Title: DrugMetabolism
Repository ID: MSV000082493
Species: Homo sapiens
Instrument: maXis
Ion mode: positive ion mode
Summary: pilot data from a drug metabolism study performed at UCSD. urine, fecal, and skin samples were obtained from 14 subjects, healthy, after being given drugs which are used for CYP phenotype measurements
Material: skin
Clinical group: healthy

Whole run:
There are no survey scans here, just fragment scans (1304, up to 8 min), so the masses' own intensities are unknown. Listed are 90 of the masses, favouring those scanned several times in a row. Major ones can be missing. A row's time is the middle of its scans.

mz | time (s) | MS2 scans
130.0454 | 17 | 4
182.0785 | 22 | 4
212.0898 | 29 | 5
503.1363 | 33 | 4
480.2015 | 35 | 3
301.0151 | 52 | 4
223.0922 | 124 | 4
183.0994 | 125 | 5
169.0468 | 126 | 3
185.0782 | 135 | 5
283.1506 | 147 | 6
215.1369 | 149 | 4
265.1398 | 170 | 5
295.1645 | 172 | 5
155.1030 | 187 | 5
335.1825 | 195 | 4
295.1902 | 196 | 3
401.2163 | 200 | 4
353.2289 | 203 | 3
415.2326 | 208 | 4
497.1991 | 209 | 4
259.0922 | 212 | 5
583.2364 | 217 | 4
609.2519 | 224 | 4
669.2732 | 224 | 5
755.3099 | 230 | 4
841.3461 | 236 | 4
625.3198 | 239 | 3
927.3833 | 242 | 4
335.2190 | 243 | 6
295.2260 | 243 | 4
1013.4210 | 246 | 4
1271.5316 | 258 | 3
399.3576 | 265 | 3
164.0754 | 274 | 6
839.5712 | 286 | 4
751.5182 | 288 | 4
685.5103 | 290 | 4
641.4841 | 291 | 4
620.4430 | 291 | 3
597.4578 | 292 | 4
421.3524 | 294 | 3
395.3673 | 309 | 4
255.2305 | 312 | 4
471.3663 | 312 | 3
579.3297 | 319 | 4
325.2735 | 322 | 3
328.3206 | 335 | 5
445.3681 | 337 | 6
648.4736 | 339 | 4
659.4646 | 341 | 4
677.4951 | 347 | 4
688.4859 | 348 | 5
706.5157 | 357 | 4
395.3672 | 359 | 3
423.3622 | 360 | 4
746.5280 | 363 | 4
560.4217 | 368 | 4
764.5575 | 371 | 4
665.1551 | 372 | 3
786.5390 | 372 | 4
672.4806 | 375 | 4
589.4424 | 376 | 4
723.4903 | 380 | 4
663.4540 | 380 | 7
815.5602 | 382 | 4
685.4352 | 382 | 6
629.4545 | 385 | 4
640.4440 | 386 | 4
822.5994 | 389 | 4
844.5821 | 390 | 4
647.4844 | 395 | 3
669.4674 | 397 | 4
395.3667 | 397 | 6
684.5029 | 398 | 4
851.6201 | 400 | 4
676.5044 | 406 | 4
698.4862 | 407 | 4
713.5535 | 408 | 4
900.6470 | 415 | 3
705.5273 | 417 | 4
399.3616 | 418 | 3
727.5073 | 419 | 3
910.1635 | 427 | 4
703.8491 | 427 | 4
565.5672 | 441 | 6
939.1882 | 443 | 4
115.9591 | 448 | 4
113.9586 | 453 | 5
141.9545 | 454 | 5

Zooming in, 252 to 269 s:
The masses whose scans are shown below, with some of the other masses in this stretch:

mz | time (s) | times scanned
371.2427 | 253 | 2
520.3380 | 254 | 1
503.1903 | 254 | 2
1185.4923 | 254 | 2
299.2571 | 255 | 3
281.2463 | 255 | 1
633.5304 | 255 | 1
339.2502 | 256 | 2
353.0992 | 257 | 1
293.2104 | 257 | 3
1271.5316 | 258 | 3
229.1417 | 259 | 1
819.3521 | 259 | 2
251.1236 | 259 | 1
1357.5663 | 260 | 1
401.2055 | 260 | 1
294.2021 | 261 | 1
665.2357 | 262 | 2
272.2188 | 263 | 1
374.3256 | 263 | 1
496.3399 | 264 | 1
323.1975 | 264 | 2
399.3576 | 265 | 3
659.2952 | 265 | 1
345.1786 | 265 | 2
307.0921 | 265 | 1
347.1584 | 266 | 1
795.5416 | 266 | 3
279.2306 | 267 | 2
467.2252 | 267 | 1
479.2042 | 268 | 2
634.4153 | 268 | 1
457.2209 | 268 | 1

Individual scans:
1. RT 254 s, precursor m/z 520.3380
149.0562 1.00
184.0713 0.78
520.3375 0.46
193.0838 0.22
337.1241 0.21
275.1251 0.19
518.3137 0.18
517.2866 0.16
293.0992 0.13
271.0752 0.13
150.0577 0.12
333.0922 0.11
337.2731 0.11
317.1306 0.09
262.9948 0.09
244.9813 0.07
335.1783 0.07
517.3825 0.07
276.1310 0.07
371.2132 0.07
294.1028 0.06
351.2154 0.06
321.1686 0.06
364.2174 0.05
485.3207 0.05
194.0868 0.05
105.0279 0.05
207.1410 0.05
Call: Ion formula C26H51NO7P+; adduct and structure open. A better scan would help confirm this.

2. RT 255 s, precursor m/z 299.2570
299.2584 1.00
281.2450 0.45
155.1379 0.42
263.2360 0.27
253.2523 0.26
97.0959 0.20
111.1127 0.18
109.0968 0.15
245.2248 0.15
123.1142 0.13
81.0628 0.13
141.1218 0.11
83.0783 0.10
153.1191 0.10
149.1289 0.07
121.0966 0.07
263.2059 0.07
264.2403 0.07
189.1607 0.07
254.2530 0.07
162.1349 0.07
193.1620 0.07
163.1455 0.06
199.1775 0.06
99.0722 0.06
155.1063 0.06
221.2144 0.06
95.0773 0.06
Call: Ion formula C18H35O3+; adduct and structure open.

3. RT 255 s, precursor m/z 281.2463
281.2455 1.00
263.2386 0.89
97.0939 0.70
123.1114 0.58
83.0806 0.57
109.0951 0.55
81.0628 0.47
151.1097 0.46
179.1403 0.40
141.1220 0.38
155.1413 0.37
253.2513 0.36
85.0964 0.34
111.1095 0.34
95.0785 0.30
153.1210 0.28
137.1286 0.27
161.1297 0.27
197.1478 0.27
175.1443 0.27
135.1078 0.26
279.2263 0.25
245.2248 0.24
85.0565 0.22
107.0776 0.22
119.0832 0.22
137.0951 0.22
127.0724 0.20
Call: Tentative composition C18H33O2+. Much of the strong signal is not assigned to this ion.

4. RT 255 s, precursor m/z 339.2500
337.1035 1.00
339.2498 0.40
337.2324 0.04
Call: Tentative composition C18H36NaO4+. Much of the strong signal is not assigned to this ion.

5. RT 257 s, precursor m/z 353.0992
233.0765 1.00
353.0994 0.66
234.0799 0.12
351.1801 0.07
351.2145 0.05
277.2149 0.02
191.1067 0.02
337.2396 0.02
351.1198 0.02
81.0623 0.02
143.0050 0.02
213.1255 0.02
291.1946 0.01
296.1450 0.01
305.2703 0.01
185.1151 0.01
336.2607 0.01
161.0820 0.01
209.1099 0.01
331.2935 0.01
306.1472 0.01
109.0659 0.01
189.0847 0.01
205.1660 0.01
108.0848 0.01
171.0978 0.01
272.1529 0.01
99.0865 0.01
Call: C18H18NaO6+; most likely C18H18O6 as [M+Na]+. No structure assigned. A better scan would help confirm this. Confidence 0.91.
Possible structures for C18H18O6 [M+Na]+ (probability): 4-(2-hydroxybenzoyl)oxybutyl 2-hydroxybenzoate, O=C(OCCCCOC(=O)c1ccccc1O)c1ccccc1O (in silico) (0.14); 3-(2-hydroxybenzoyl)oxybutyl 2-hydroxybenzoate, CC(CCOC(=O)c1ccccc1O)OC(=O)c1ccccc1O (0.05); other (0.81)
Assigned peaks: 353.0994 precursor; 233.0765 C11H14NaO4+

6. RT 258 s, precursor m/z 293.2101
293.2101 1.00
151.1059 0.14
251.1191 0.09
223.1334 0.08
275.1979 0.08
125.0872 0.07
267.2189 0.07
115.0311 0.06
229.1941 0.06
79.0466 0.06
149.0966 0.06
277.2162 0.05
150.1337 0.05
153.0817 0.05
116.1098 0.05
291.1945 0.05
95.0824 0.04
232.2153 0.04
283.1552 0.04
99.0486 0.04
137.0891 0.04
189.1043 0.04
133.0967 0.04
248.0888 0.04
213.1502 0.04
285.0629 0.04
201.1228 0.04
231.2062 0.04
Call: Ion formula C18H29O3+; adduct and structure open. A better scan would help confirm this.

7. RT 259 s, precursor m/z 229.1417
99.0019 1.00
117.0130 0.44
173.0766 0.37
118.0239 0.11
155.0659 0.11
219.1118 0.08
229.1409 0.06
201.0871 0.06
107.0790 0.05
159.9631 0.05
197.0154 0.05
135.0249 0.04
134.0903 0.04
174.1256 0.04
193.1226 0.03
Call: [M+H]+ of C12H20O4, probably Dibutyl maleate, CCCCOC(=O)C=CC(=O)OCCCC. Much of the strong signal is not assigned to this ion.

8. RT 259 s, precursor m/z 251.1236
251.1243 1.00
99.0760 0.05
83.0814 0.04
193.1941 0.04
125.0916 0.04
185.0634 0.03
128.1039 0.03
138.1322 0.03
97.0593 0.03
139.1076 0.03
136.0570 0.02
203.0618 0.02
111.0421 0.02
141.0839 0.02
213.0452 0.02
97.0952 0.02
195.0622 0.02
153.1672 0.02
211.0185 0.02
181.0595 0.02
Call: Appears at about the same time as scan 7, and the two masses fit one molecule, C12H20O4, as [M+H]+ there and [M+Na]+ here. So this ion is probably C12H20NaO4+.

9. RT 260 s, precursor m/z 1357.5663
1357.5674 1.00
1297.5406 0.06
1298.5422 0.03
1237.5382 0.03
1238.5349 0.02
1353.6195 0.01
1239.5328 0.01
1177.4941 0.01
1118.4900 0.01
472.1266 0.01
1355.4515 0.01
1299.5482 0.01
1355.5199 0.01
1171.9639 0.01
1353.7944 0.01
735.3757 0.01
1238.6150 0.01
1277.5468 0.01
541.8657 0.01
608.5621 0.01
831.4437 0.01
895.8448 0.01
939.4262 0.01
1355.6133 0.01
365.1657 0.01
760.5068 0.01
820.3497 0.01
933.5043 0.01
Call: Precursor loses C2H4O2 to 1297.5406, C6H12O6 to 1177.4941.

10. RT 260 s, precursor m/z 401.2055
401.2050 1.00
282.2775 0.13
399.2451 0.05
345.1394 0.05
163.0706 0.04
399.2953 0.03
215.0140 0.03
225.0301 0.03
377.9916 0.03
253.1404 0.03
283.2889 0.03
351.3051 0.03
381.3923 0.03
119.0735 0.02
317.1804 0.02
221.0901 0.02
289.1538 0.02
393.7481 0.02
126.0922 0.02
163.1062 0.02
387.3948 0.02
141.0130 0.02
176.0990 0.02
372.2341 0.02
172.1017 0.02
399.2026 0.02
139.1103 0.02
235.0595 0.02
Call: Precursor loses C4H8 to 345.1394. By mass alone: 126.0922 C7H12NO+.

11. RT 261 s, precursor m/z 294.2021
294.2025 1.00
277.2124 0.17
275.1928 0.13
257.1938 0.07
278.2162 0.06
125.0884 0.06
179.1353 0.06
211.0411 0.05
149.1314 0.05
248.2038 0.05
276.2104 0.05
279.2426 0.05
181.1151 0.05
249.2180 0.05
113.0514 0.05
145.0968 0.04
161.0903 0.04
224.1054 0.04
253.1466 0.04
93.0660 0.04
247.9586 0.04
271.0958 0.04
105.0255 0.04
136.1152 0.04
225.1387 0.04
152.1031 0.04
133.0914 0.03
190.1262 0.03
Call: Tentative composition C15H29NNaO3+. Another ion of the same compound would help confirm this.

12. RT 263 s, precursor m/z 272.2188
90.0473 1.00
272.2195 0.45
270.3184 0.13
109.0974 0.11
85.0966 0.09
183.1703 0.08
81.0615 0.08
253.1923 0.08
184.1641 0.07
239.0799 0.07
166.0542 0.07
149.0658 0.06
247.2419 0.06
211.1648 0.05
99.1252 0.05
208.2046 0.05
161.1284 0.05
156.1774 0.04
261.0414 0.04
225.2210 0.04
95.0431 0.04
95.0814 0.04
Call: Ion formula C15H30NO3+; adduct and structure open. A better scan would help confirm this. Confidence 0.91.
Assigned peaks: 272.2195 precursor; 208.2046 C14H26N+

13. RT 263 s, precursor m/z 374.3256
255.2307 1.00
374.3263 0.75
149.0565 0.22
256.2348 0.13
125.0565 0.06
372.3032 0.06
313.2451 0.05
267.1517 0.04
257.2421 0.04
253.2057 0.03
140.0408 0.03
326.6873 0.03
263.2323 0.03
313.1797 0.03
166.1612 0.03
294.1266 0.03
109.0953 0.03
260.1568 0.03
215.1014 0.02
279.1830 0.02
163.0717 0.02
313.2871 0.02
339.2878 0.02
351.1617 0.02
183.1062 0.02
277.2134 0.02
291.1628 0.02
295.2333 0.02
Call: Tentative composition C21H44NO4+. A better scan would help confirm this. Confidence 0.88.
Assigned peaks: 374.3263 precursor; 255.2307 C16H31O2+

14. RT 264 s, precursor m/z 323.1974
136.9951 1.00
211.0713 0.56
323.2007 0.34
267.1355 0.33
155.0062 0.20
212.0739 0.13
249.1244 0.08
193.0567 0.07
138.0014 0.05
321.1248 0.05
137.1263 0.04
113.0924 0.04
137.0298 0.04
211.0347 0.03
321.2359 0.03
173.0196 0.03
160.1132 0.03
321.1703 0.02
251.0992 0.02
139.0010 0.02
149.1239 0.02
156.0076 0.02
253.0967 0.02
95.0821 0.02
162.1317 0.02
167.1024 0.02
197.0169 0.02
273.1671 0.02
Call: Tentative composition C15H32O5P+. A better scan would help confirm this. Much of the strong signal is not assigned to this ion.

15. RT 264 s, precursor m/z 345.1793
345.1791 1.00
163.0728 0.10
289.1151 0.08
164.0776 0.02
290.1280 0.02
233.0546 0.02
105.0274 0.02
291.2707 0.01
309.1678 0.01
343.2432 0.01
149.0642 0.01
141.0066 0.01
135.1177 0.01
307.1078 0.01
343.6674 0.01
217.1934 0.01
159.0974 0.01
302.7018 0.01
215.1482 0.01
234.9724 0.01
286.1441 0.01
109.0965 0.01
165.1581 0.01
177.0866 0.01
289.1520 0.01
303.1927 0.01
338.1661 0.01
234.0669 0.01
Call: Tentative composition C19H25N2O4+. A better scan would help confirm this.

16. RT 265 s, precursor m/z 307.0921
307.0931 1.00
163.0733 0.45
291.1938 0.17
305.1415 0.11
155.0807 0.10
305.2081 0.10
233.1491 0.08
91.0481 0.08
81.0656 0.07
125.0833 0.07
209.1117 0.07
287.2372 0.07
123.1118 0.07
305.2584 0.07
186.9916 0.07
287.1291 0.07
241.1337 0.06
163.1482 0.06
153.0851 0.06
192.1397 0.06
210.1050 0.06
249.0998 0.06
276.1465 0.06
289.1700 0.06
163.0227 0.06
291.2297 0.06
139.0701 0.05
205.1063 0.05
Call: Tentative composition C17H16NaO4+. A better scan would help confirm this.

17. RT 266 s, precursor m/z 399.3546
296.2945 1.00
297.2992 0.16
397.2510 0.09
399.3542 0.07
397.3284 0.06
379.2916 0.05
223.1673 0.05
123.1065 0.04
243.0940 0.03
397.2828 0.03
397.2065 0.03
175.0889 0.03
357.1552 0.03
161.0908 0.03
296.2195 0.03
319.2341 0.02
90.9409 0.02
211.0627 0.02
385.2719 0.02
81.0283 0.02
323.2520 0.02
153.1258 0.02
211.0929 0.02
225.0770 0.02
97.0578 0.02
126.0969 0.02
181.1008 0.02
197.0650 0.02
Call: Tentative composition C23H47N2O3+. Confidence 0.56.
Possible structures for C23H46N2O3 [M+H]+ (probability): pendecamaine, CCCCCCCCCCCCCCCC(=O)NCCC[N+](C)(C)CC(=O)[O-] (0.47); other (0.53)
Assigned peaks: 399.3542 precursor; 296.2945 C19H38NO+

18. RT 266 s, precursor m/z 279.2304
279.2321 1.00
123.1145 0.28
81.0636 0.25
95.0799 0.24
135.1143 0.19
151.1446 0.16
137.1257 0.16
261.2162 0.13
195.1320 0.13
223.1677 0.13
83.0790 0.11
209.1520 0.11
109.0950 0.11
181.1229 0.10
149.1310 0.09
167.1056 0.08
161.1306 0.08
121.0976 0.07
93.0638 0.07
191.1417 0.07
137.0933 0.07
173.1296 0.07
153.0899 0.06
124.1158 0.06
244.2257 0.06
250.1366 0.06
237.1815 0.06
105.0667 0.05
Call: Tentative composition C18H31O2+. Much of the strong signal is not assigned to this ion.

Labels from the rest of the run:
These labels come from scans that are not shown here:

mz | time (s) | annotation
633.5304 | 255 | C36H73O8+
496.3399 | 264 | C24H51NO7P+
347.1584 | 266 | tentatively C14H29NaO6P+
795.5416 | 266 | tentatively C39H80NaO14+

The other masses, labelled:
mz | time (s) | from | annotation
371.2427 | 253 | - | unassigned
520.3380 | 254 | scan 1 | probably C26H51NO7P+
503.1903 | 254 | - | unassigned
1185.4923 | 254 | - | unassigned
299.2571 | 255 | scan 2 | probably C18H35O3+
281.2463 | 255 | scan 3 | tentatively C18H33O2+ (the spectrum may be mixed)
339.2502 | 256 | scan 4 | tentatively C18H36NaO4+ (the spectrum may be mixed)
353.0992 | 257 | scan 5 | probably C18H18O6 [M+Na]+
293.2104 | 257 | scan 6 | probably C18H29O3+
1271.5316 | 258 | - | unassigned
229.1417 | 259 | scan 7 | likely Dibutyl maleate, C12H20O4 [M+H]+ (the spectrum may be mixed), usually a lab contaminant
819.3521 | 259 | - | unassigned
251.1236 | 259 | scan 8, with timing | probably [M+Na]+ of the molecule that gives 229.1417 (likely Dibutyl maleate), usually a lab contaminant
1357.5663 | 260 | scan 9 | unassigned
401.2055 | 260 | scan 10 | unassigned
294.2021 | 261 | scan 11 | tentatively C15H29NNaO3+
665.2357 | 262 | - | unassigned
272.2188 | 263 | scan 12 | probably C15H30NO3+
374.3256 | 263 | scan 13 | tentatively C21H44NO4+
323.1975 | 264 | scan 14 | tentatively C15H32O5P+ (the spectrum may be mixed)
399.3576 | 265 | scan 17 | tentatively C23H47N2O3+
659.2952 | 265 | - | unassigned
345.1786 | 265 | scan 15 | tentatively C19H25N2O4+
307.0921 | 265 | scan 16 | tentatively C17H16NaO4+
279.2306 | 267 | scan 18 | tentatively C18H31O2+ (the spectrum may be mixed)
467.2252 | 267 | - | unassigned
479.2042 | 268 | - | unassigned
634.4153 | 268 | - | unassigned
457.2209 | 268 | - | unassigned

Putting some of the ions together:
- At 259 s, 2 masses probably come from one molecule, likely Dibutyl maleate (C12H20O4), usually a lab contaminant: 229.1417 [M+H]+ and 251.1236 [M+Na]+.